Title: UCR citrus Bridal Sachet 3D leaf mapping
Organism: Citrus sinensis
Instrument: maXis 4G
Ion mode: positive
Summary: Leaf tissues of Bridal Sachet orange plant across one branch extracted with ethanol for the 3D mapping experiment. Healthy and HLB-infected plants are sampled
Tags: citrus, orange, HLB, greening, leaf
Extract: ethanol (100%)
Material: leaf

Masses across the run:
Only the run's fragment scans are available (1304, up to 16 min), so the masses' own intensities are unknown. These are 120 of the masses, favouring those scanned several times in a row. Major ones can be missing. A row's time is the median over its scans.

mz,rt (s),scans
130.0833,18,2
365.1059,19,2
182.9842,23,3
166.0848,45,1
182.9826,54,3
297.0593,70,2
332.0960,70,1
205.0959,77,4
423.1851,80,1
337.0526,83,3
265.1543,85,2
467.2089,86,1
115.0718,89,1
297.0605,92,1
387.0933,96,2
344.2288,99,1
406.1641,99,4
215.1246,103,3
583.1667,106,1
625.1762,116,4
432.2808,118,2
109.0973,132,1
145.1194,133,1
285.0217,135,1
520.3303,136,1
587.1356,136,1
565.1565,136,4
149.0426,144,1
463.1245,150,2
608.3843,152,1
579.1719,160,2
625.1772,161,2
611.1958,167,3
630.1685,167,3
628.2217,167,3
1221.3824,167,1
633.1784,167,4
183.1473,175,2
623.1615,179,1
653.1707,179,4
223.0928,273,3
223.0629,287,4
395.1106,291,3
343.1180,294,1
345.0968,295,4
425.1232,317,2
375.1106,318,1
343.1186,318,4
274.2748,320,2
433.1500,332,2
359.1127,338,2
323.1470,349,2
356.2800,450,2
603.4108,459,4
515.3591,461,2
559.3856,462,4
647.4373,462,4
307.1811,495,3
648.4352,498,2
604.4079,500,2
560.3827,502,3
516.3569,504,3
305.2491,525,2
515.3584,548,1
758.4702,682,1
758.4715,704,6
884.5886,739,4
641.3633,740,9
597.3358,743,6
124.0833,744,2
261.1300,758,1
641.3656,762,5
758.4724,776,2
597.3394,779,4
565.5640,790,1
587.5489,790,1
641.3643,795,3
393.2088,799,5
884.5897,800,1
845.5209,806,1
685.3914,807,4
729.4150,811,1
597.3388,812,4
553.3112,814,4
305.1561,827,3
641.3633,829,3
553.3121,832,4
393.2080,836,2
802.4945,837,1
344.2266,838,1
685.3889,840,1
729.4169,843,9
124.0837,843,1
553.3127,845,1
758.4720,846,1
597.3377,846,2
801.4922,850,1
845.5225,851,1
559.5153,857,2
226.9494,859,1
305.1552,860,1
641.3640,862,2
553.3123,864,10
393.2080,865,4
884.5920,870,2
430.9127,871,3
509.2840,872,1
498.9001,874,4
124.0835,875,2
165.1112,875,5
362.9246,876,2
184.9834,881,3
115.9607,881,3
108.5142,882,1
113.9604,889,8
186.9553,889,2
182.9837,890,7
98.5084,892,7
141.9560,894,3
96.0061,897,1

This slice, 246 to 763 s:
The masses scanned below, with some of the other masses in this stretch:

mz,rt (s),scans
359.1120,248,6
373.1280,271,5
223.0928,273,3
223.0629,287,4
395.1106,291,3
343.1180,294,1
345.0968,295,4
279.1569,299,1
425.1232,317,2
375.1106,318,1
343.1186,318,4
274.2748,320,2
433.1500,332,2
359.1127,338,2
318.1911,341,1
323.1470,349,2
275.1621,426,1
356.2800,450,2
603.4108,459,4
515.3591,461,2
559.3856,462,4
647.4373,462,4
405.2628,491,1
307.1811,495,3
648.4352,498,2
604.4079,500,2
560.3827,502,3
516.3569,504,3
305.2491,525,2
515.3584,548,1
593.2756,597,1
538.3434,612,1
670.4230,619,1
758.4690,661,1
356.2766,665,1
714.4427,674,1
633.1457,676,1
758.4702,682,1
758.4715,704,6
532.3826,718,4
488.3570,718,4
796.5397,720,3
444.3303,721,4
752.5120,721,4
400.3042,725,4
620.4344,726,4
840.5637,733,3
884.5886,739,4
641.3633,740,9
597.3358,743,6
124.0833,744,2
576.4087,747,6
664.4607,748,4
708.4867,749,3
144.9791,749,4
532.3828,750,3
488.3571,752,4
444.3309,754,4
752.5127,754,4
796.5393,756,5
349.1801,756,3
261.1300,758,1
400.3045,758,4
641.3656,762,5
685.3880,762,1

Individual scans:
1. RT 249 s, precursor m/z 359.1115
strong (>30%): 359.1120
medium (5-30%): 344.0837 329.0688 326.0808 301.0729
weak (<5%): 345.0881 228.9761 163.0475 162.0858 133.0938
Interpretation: Tentative composition C19H19O7+.

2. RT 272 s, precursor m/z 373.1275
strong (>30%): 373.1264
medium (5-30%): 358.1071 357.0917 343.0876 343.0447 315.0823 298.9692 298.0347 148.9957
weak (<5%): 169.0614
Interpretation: Tentative composition C20H21O7+. A better scan would help confirm this.

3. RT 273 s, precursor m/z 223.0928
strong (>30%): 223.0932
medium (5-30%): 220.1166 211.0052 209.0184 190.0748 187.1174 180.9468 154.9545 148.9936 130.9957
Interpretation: Composition C10H16NaO4+; not identified further. Another ion of the same compound would help confirm this.

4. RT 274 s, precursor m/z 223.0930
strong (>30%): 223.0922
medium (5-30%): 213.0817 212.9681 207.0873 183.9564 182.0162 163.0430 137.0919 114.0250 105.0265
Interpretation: Tentative composition C10H16NaO4+. Another ion of the same compound would help confirm this. Much of the strong signal is not assigned to this ion.

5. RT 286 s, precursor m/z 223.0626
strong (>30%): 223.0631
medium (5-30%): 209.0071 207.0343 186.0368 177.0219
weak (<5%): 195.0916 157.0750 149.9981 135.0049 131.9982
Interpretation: Likely siloxane background ion. A better scan would help confirm this. Confidence 0.93.

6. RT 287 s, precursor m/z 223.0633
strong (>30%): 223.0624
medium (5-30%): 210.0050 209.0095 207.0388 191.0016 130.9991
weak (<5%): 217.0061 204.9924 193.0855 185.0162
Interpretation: Likely siloxane background ion. A better scan would help confirm this. Confidence 0.93.

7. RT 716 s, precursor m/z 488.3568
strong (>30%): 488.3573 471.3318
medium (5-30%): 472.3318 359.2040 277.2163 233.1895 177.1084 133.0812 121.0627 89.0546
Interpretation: Likely CC(C)(C)CC(C)(C)c1ccc(OCCOCCOCCOCCOCCOCCO)cc1 (C26H46O7, [M+NH4]+). Confidence 0.73. Class: Benzene and substituted derivatives. A better scan would help confirm this.
Peak assignments: m/z 359.2040 C18H31O7+ (*c1ccc(OCCOCCOCCOCCOCCOCCO)cc1) | m/z 471.3318 C26H47O7+ (loss of NH3) | m/z 488.3573 C26H50NO7+ precursor
Candidates for C26H46O7 [M+NH4]+, with the chance of each: CC(C)(C)CC(C)(C)c1ccc(OCCOCCOCCOCCOCCOCCO)cc1 0.73 | none of these 0.27

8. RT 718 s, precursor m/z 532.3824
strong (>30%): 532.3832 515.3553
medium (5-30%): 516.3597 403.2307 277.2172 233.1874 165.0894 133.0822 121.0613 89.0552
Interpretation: Likely CC(C)(C)CC(C)(C)c1ccc(OCCOCCOCCOCCOCCOCCOCCO)cc1 (C28H50O8, [M+NH4]+). Confidence 0.76. Class: Benzene and substituted derivatives.
Peak assignments: m/z 277.2172 C18H29O2+ (*CCOCCOc1ccc(C(C)(C)CC(C)(C)C)cc1) | m/z 403.2307 C20H35O8+ (*c1ccc(OCCOCCOCCOCCOCCOCCOCCO)cc1) | m/z 515.3553 C28H51O8+ (loss of NH3) | m/z 532.3832 C28H54NO8+ precursor
Candidates for C28H50O8 [M+NH4]+, with the chance of each: CC(C)(C)CC(C)(C)c1ccc(OCCOCCOCCOCCOCCOCCOCCO)cc1 0.76 | CCCCCC(C)(C)c1ccc(OCCOCCOCCOCCOCCOCCOCCO)cc1 0.04 | none of these 0.20

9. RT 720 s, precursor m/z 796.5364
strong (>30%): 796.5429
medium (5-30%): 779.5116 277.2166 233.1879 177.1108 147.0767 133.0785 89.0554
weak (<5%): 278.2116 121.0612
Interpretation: Composition C40H78NO14+; not identified further. A better scan would help confirm this. Confidence 0.95.
Peak assignments: m/z 177.1108 C8H17O4+ | m/z 277.2166 C18H29O2+ | m/z 278.2116 C17H28NO2+ | m/z 779.5116 C40H75O14+ (loss of NH3) | m/z 796.5429 C40H78NO14+ precursor

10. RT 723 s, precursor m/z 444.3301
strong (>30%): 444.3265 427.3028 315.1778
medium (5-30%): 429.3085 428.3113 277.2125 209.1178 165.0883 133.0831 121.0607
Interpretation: Tentative composition C24H46NO6+. Confidence 0.59.
Peak assignments: m/z 209.1178 C12H17O3+ | m/z 315.1778 C16H27O6+ | m/z 427.3028 C24H43O6+ (loss of NH3) | m/z 444.3265 C24H46NO6+ precursor

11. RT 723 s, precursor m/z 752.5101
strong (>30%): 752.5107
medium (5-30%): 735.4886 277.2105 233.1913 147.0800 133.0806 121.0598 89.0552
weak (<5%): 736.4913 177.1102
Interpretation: Composition C38H74NO13+; not identified further. A better scan would help confirm this.

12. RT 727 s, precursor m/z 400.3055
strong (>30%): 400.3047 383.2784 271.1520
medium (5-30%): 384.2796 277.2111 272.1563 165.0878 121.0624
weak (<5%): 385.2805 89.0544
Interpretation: [M+NH4]+ of C22H38O5; best candidate, uncertain: Triton X-45(n=4), CC(C)(C)CC(C)(C)c1ccc(OCCOCCOCCOCCO)cc1. Confidence 0.65. Class: Benzene and substituted derivatives. A better scan would help confirm this.
Peak assignments: m/z 271.1520 C14H23O5+ | m/z 383.2784 C22H39O5+ (loss of NH3) | m/z 400.3047 C22H42NO5+ precursor
Candidates for C22H38O5 [M+NH4]+, with the chance of each: Triton X-45(n=4), CC(C)(C)CC(C)(C)c1ccc(OCCOCCOCCOCCO)cc1 0.65 | none of these 0.35

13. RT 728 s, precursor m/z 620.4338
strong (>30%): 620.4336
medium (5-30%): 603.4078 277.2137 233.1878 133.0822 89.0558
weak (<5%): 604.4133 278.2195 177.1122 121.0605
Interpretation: [M+NH4]+ of C32H58O10; best candidate, uncertain: Igepal CA, CC(C)(C)CC(C)(C)c1ccc(OCCOCCOCCOCCOCCOCCOCCOCCOCCO)cc1. Confidence 0.58. Class: Benzene and substituted derivatives.
Peak assignments: m/z 177.1122 C8H17O4+ | m/z 277.2137 C18H29O2+ | m/z 603.4078 C32H59O10+ (loss of NH3) | m/z 620.4336 C32H62NO10+ precursor
Candidates for C32H58O10 [M+NH4]+, with the chance of each: Igepal CA, CC(C)(C)CC(C)(C)c1ccc(OCCOCCOCCOCCOCCOCCOCCOCCOCCO)cc1 0.58 | CCCCCCCCc1ccc(OCCOCCOCCOCCOCCOCCOCCOCCOCCO)cc1 0.13 | none of these 0.29

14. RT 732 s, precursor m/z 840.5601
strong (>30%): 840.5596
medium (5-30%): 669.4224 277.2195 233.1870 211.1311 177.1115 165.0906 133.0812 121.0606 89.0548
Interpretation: Composition C42H82NO15+; not identified further. A better scan would help confirm this.

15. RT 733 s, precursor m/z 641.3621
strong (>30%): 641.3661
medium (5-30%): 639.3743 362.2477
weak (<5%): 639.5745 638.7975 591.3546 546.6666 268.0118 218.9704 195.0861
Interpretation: Composition C32H58KO10+; not identified further. Another ion of the same compound would help confirm this.

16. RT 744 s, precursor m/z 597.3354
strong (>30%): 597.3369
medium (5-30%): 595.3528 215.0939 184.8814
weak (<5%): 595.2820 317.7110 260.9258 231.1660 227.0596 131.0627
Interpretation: Composition C30H54KO9+; not identified further. Another ion of the same compound would help confirm this.

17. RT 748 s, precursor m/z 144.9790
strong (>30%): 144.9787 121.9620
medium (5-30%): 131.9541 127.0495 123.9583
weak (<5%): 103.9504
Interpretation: Likely inorganic or metal-containing ion. A better scan would help confirm this. Confidence 0.76.

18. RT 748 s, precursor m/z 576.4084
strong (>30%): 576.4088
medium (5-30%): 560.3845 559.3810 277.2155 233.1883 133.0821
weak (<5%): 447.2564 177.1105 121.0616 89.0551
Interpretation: Likely Anapoe-X-114, CC(C)(C)CC(C)(C)c1ccc(OCCOCCOCCOCCOCCOCCOCCOCCO)cc1 (C30H54O9, [M+NH4]+). Confidence 0.75. Class: Benzene and substituted derivatives.
Peak assignments: m/z 177.1105 C8H17O4+ (*CCOCCOCCOCCO) | m/z 277.2155 C18H29O2+ (*CCOCCOc1ccc(C(C)(C)CC(C)(C)C)cc1) | m/z 447.2564 C22H39O9+ (*c1ccc(OCCOCCOCCOCCOCCOCCOCCOCCO)cc1) | m/z 559.3810 C30H55O9+ (loss of NH3) | m/z 576.4088 C30H58NO9+ precursor
Candidates for C30H54O9 [M+NH4]+, with the chance of each: Anapoe-X-114, CC(C)(C)CC(C)(C)c1ccc(OCCOCCOCCOCCOCCOCCOCCOCCO)cc1 0.75 | CCCCCCCCc1ccc(OCCOCCOCCOCCOCCOCCOCCOCCO)cc1 0.04 | none of these 0.21

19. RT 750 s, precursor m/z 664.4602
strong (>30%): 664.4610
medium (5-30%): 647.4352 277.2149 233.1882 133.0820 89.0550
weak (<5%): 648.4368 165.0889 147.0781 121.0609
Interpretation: [M+NH4]+ of C34H62O11; best candidate, uncertain: Oxtoxynol-10, CC(C)(C)CC(C)(C)c1ccc(OCCOCCOCCOCCOCCOCCOCCOCCOCCOCCO)cc1.

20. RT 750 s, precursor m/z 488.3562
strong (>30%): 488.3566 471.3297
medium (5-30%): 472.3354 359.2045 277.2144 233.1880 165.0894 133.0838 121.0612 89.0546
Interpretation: Likely CC(C)(C)CC(C)(C)c1ccc(OCCOCCOCCOCCOCCOCCO)cc1 (C26H46O7, [M+NH4]+). Confidence 0.75. Class: Benzene and substituted derivatives.
Peak assignments: m/z 359.2045 C18H31O7+ (*c1ccc(OCCOCCOCCOCCOCCOCCO)cc1) | m/z 471.3297 C26H47O7+ (loss of NH3) | m/z 488.3566 C26H50NO7+ precursor
Candidates for C26H46O7 [M+NH4]+, with the chance of each: CC(C)(C)CC(C)(C)c1ccc(OCCOCCOCCOCCOCCOCCO)cc1 0.75 | none of these 0.25

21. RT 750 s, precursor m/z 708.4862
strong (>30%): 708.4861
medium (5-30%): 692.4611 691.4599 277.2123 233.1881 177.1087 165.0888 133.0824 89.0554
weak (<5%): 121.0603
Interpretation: Composition C36H70NO12+; not identified further. A better scan would help confirm this.

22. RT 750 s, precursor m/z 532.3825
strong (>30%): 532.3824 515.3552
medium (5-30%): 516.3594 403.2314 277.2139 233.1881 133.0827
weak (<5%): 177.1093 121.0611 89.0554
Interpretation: Likely CC(C)(C)CC(C)(C)c1ccc(OCCOCCOCCOCCOCCOCCOCCO)cc1 (C28H50O8, [M+NH4]+). Confidence 0.76. Class: Benzene and substituted derivatives.
Peak assignments: m/z 277.2139 C18H29O2+ (*CCOCCOc1ccc(C(C)(C)CC(C)(C)C)cc1) | m/z 403.2314 C20H35O8+ (*c1ccc(OCCOCCOCCOCCOCCOCCOCCO)cc1) | m/z 515.3552 C28H51O8+ (loss of NH3) | m/z 532.3824 C28H54NO8+ precursor
Candidates for C28H50O8 [M+NH4]+, with the chance of each: CC(C)(C)CC(C)(C)c1ccc(OCCOCCOCCOCCOCCOCCOCCO)cc1 0.76 | CCCCCC(C)(C)c1ccc(OCCOCCOCCOCCOCCOCCOCCO)cc1 0.04 | none of these 0.20

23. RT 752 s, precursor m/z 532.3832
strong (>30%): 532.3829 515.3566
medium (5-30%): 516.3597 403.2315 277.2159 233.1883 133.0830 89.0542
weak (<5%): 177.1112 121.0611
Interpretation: Likely CC(C)(C)CC(C)(C)c1ccc(OCCOCCOCCOCCOCCOCCOCCO)cc1 (C28H50O8, [M+NH4]+). Confidence 0.76. Class: Benzene and substituted derivatives.
Peak assignments: m/z 277.2159 C18H29O2+ (*CCOCCOc1ccc(C(C)(C)CC(C)(C)C)cc1) | m/z 403.2315 C20H35O8+ (*c1ccc(OCCOCCOCCOCCOCCOCCOCCO)cc1) | m/z 515.3566 C28H51O8+ (loss of NH3) | m/z 532.3829 C28H54NO8+ precursor
Candidates for C28H50O8 [M+NH4]+, with the chance of each: CC(C)(C)CC(C)(C)c1ccc(OCCOCCOCCOCCOCCOCCOCCO)cc1 0.76 | CCCCCC(C)(C)c1ccc(OCCOCCOCCOCCOCCOCCOCCO)cc1 0.04 | none of these 0.20

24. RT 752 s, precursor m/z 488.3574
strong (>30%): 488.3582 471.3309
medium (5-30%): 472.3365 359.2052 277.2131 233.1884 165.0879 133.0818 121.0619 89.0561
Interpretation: Likely CC(C)(C)CC(C)(C)c1ccc(OCCOCCOCCOCCOCCOCCO)cc1 (C26H46O7, [M+NH4]+). Confidence 0.73. Class: Benzene and substituted derivatives. A better scan would help confirm this.
Peak assignments: m/z 359.2052 C18H31O7+ (*c1ccc(OCCOCCOCCOCCOCCOCCO)cc1) | m/z 471.3309 C26H47O7+ (loss of NH3) | m/z 488.3582 C26H50NO7+ precursor
Candidates for C26H46O7 [M+NH4]+, with the chance of each: CC(C)(C)CC(C)(C)c1ccc(OCCOCCOCCOCCOCCOCCO)cc1 0.73 | none of these 0.27

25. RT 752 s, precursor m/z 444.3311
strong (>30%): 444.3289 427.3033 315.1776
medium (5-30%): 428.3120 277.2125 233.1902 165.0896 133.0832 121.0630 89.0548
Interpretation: Likely CC(C)(C)CC(C)(C)c1ccc(OCCOCCOCCOCCOCCO)cc1 (C24H42O6, [M+NH4]+). Confidence 0.73. Class: Benzene and substituted derivatives.
Peak assignments: m/z 315.1776 C16H27O6+ (*c1ccc(OCCOCCOCCOCCOCCO)cc1) | m/z 427.3033 C24H43O6+ (loss of NH3) | m/z 444.3289 C24H46NO6+ precursor
Candidates for C24H42O6 [M+NH4]+, with the chance of each: CC(C)(C)CC(C)(C)c1ccc(OCCOCCOCCOCCOCCO)cc1 0.73 | CCCCCC(C)(C)c1ccc(OCCOCCOCCOCCOCCO)cc1 0.05 | none of these 0.22

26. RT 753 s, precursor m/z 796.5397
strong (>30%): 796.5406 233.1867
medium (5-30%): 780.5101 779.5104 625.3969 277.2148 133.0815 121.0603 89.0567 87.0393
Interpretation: Tentative composition C40H78NO14+.

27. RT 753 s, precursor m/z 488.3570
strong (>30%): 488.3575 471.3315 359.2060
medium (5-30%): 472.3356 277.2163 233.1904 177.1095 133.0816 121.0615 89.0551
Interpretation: Likely CC(C)(C)CC(C)(C)c1ccc(OCCOCCOCCOCCOCCOCCO)cc1 (C26H46O7, [M+NH4]+). Confidence 0.73. Class: Benzene and substituted derivatives. A better scan would help confirm this.
Peak assignments: m/z 359.2060 C18H31O7+ (*c1ccc(OCCOCCOCCOCCOCCOCCO)cc1) | m/z 471.3315 C26H47O7+ (loss of NH3) | m/z 488.3575 C26H50NO7+ precursor
Candidates for C26H46O7 [M+NH4]+, with the chance of each: CC(C)(C)CC(C)(C)c1ccc(OCCOCCOCCOCCOCCOCCO)cc1 0.73 | none of these 0.27

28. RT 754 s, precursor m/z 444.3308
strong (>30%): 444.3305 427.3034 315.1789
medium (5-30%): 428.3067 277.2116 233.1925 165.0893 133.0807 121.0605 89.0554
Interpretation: Likely CC(C)(C)CC(C)(C)c1ccc(OCCOCCOCCOCCOCCO)cc1 (C24H42O6, [M+NH4]+). Confidence 0.72. Class: Benzene and substituted derivatives. A better scan would help confirm this.
Peak assignments: m/z 315.1789 C16H27O6+ (*c1ccc(OCCOCCOCCOCCOCCO)cc1) | m/z 427.3034 C24H43O6+ (loss of NH3) | m/z 444.3305 C24H46NO6+ precursor
Candidates for C24H42O6 [M+NH4]+, with the chance of each: CC(C)(C)CC(C)(C)c1ccc(OCCOCCOCCOCCOCCO)cc1 0.72 | none of these 0.28

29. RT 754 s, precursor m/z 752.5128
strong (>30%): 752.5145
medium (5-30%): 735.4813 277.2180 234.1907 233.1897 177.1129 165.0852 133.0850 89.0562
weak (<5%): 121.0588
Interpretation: Tentative composition C38H74NO13+. A better scan would help confirm this. Confidence 0.79.
Peak assignments: m/z 177.1129 C8H17O4+ | m/z 735.4813 C38H71O13+ (loss of NH3) | m/z 752.5145 C38H74NO13+ precursor

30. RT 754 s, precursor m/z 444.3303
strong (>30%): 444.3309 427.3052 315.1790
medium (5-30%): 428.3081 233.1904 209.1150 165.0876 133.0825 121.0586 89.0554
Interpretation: [M+NH4]+ of C24H42O6; a weak lead is CC(C)(C)CC(C)(C)c1ccc(OCCOCCOCCOCCOCCO)cc1 or something close to it. Confidence 0.53. Class: Benzene and substituted derivatives.
Peak assignments: m/z 209.1150 C12H17O3+ | m/z 315.1790 C16H27O6+ | m/z 427.3052 C24H43O6+ (loss of NH3) | m/z 444.3309 C24H46NO6+ precursor
Candidates for C24H42O6 [M+NH4]+, with the chance of each: CC(C)(C)CC(C)(C)c1ccc(OCCOCCOCCOCCOCCO)cc1 0.45 | none of these 0.55

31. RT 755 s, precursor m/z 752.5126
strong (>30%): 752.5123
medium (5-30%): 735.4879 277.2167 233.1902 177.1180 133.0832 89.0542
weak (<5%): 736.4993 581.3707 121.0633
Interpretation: Tentative composition C38H74NO13+. Confidence 0.59.
Peak assignments: m/z 277.2167 C18H29O2+ | m/z 735.4879 C38H71O13+ (loss of NH3) | m/z 752.5123 C38H74NO13+ precursor

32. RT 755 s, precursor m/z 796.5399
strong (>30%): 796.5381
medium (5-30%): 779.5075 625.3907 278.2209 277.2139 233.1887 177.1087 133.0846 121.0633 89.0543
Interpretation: [M+NH4]+ of C40H74O14; a weak lead is Triton X-100.13, CC(C)(C)CC(C)(C)c1ccc(OCCOCCOCCOCCOCCOCCOCCOCCOCCOCCOCCOCCOCCO)cc1 or something close to it. A better scan would help confirm this. Confidence 0.51.
Peak assignments: m/z 277.2139 C18H29O2+ | m/z 779.5075 C40H75O14+ (loss of NH3) | m/z 796.5381 C40H78NO14+ precursor
Candidates for C40H74O14 [M+NH4]+, with the chance of each: Triton X-100.13, CC(C)(C)CC(C)(C)c1ccc(OCCOCCOCCOCCOCCOCCOCCOCCOCCOCCOCCOCCOCCO)cc1 0.30 | CCCCCCCCc1ccc(OCCOCCOCCOCCOCCOCCOCCOCCOCCOCCOCCOCCOCCO)cc1 0.12 | none of these 0.58

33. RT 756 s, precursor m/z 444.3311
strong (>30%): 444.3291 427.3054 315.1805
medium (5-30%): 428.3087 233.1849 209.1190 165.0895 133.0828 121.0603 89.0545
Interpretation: Likely CC(C)(C)CC(C)(C)c1ccc(OCCOCCOCCOCCOCCO)cc1 (C24H42O6, [M+NH4]+). Confidence 0.73. Class: Benzene and substituted derivatives.
Peak assignments: m/z 315.1805 C16H27O6+ (*c1ccc(OCCOCCOCCOCCOCCO)cc1) | m/z 427.3054 C24H43O6+ (loss of NH3) | m/z 444.3291 C24H46NO6+ precursor
Candidates for C24H42O6 [M+NH4]+, with the chance of each: CC(C)(C)CC(C)(C)c1ccc(OCCOCCOCCOCCOCCO)cc1 0.73 | CCCCCC(C)(C)c1ccc(OCCOCCOCCOCCOCCO)cc1 0.05 | none of these 0.22

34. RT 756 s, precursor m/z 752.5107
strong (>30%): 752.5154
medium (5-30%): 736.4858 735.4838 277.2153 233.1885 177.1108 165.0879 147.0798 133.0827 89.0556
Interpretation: Tentative composition C38H74NO13+. A better scan would help confirm this. Confidence 0.87.
Peak assignments: m/z 147.0798 C10H11O+ | m/z 177.1108 C8H17O4+ | m/z 277.2153 C18H29O2+ | m/z 735.4838 C38H71O13+ (loss of NH3) | m/z 736.4858 C37H70NO13+ (loss of CH4) | m/z 752.5154 C38H74NO13+ precursor

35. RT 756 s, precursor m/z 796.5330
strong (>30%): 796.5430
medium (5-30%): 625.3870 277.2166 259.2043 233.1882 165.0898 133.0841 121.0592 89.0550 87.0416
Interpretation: [M+NH4]+ of C40H74O14; a weak lead is Triton X-100.13, CC(C)(C)CC(C)(C)c1ccc(OCCOCCOCCOCCOCCOCCOCCOCCOCCOCCOCCOCCOCCO)cc1 or something close to it. A better scan would help confirm this. Confidence 0.50.
Peak assignments: m/z 259.2043 C18H27O+ | m/z 277.2166 C18H29O2+ | m/z 796.5430 C40H78NO14+ precursor
Candidates for C40H74O14 [M+NH4]+, with the chance of each: Triton X-100.13, CC(C)(C)CC(C)(C)c1ccc(OCCOCCOCCOCCOCCOCCOCCOCCOCCOCCOCCOCCOCCO)cc1 0.30 | CCCCCCCCc1ccc(OCCOCCOCCOCCOCCOCCOCCOCCOCCOCCOCCOCCOCCO)cc1 0.12 | none of these 0.58

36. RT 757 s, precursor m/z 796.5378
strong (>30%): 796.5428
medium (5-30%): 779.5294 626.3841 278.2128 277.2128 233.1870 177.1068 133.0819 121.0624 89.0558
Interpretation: Composition C40H78NO14+; not identified further. A better scan would help confirm this. Confidence 0.95.
Peak assignments: m/z 277.2128 C18H29O2+ | m/z 278.2128 C17H28NO2+ | m/z 796.5428 C40H78NO14+ precursor

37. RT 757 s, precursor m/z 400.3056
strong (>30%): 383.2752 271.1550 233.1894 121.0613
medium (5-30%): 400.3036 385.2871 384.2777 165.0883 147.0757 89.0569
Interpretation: Composition C22H42NO5+; not identified further. A better scan would help confirm this.

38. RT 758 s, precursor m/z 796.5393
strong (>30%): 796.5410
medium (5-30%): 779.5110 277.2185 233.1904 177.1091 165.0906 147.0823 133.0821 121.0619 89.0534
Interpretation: Composition C40H78NO14+; not identified further. A better scan would help confirm this.

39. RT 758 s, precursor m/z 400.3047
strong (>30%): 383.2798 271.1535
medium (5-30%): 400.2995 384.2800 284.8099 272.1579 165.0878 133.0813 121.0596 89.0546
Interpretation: [M+NH4]+ of C22H38O5; best candidate, uncertain: Triton X-45(n=4), CC(C)(C)CC(C)(C)c1ccc(OCCOCCOCCOCCO)cc1. Confidence 0.65. Class: Benzene and substituted derivatives. A better scan would help confirm this.
Peak assignments: m/z 271.1535 C14H23O5+ | m/z 383.2798 C22H39O5+ (loss of NH3) | m/z 400.2995 C22H42NO5+ precursor
Candidates for C22H38O5 [M+NH4]+, with the chance of each: Triton X-45(n=4), CC(C)(C)CC(C)(C)c1ccc(OCCOCCOCCOCCO)cc1 0.65 | none of these 0.35

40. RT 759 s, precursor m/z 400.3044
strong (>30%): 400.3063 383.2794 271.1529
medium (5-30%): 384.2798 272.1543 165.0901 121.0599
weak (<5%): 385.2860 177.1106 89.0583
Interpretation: [M+NH4]+ of C22H38O5; best candidate, uncertain: Triton X-45(n=4), CC(C)(C)CC(C)(C)c1ccc(OCCOCCOCCOCCO)cc1. Confidence 0.66. Class: Benzene and substituted derivatives.
Peak assignments: m/z 271.1529 C14H23O5+ | m/z 383.2794 C22H39O5+ (loss of NH3) | m/z 400.3063 C22H42NO5+ precursor
Candidates for C22H38O5 [M+NH4]+, with the chance of each: Triton X-45(n=4), CC(C)(C)CC(C)(C)c1ccc(OCCOCCOCCOCCO)cc1 0.66 | CCCCCC(C)(C)c1ccc(OCCOCCOCCOCCO)cc1 0.03 | none of these 0.31

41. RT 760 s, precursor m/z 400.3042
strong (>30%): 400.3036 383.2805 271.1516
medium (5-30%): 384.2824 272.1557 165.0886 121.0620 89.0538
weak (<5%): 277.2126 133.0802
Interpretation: [M+NH4]+ of C22H38O5; best candidate, uncertain: Triton X-45(n=4), CC(C)(C)CC(C)(C)c1ccc(OCCOCCOCCOCCO)cc1. Confidence 0.52. Class: Benzene and substituted derivatives. A better scan would help confirm this.
Peak assignments: m/z 271.1516 C14H23O5+ | m/z 383.2805 C22H39O5+ (loss of NH3) | m/z 400.3036 C22H42NO5+ precursor
Candidates for C22H38O5 [M+NH4]+, with the chance of each: Triton X-45(n=4), CC(C)(C)CC(C)(C)c1ccc(OCCOCCOCCOCCO)cc1 0.52 | none of these 0.48

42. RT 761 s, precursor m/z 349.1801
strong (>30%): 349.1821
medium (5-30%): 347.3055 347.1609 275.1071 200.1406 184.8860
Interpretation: Tentative composition C18H23F2N4O+. A better scan would help confirm this.

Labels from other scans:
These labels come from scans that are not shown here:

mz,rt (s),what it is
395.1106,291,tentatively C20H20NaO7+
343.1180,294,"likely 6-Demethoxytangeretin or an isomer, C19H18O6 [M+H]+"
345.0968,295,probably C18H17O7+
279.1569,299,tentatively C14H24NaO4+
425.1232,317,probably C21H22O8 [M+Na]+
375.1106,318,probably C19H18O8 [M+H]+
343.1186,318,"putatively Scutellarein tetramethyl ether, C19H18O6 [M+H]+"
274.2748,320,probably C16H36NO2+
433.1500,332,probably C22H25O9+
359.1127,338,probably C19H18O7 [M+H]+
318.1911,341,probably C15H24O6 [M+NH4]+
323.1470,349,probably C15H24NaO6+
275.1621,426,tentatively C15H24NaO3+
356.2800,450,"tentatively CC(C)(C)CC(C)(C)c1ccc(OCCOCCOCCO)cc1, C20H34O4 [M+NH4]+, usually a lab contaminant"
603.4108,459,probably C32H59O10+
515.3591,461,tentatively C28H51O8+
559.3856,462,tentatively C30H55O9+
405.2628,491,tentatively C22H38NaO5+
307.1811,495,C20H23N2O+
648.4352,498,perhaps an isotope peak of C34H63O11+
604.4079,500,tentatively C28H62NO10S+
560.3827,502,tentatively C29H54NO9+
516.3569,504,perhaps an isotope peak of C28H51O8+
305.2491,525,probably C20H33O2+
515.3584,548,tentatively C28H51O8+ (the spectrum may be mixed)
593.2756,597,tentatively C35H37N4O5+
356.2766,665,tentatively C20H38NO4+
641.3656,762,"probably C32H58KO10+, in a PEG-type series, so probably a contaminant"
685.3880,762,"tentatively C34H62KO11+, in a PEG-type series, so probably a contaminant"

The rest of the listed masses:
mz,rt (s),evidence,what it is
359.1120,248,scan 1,tentatively C19H19O7+
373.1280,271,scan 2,tentatively C20H21O7+
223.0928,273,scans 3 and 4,probably C10H16NaO4+
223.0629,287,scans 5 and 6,probably a siloxane background ion
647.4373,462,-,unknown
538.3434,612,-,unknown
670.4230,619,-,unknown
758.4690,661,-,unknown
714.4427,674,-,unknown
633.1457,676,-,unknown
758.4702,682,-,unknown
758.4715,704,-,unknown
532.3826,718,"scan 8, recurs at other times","likely CC(C)(C)CC(C)(C)c1ccc(OCCOCCOCCOCCOCCOCCOCCO)cc1, C28H50O8 [M+NH4]+, usually a lab contaminant (perhaps background, or a peak's tail)"
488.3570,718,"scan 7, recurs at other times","likely CC(C)(C)CC(C)(C)c1ccc(OCCOCCOCCOCCOCCOCCO)cc1, C26H46O7 [M+NH4]+, usually a lab contaminant (perhaps background, or a peak's tail)"
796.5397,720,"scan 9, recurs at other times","probably C40H78NO14+ (perhaps background, or a peak's tail)"
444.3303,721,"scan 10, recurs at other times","tentatively C24H46NO6+ (perhaps background, or a peak's tail)"
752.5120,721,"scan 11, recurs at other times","probably C38H74NO13+ (perhaps background, or a peak's tail)"
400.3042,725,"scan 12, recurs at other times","tentatively Triton X-45(n=4), C22H38O5 [M+NH4]+, usually a lab contaminant (perhaps background, or a peak's tail)"
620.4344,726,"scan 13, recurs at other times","tentatively Igepal CA, C32H58O10 [M+NH4]+, usually a lab contaminant (perhaps background, or a peak's tail)"
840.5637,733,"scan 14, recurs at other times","probably C42H82NO15+ (perhaps background, or a peak's tail)"
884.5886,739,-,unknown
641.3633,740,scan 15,"probably C32H58KO10+, in a PEG-type series, so probably a contaminant"
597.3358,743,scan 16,"probably C30H54KO9+, in a PEG-type series, so probably a contaminant"
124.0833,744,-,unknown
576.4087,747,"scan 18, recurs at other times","likely Anapoe-X-114, C30H54O9 [M+NH4]+, usually a lab contaminant (perhaps background, or a peak's tail)"
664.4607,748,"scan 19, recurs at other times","tentatively Oxtoxynol-10, C34H62O11 [M+NH4]+, usually a lab contaminant (perhaps background, or a peak's tail)"
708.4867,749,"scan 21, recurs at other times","probably C36H70NO12+ (perhaps background, or a peak's tail)"
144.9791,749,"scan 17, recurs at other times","probably an inorganic or metal-containing ion (perhaps background, or a peak's tail)"
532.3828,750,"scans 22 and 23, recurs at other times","likely CC(C)(C)CC(C)(C)c1ccc(OCCOCCOCCOCCOCCOCCOCCO)cc1, C28H50O8 [M+NH4]+, usually a lab contaminant (perhaps background, or a peak's tail)"
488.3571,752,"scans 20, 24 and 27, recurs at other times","likely CC(C)(C)CC(C)(C)c1ccc(OCCOCCOCCOCCOCCOCCO)cc1, C26H46O7 [M+NH4]+, usually a lab contaminant (perhaps background, or a peak's tail)"
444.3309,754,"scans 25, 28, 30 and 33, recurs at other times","likely CC(C)(C)CC(C)(C)c1ccc(OCCOCCOCCOCCOCCO)cc1, C24H42O6 [M+NH4]+, usually a lab contaminant (perhaps background, or a peak's tail)"
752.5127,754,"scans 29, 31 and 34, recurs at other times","tentatively C38H74NO13+ (perhaps background, or a peak's tail)"
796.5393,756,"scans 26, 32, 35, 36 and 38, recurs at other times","tentatively Triton X-100.13 or an isomer, C40H74O14 [M+NH4]+, usually a lab contaminant (perhaps background, or a peak's tail)"
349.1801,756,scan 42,tentatively C18H23F2N4O+
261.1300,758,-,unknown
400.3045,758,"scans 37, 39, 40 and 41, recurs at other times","tentatively Triton X-45(n=4), C22H38O5 [M+NH4]+, usually a lab contaminant (perhaps background, or a peak's tail)"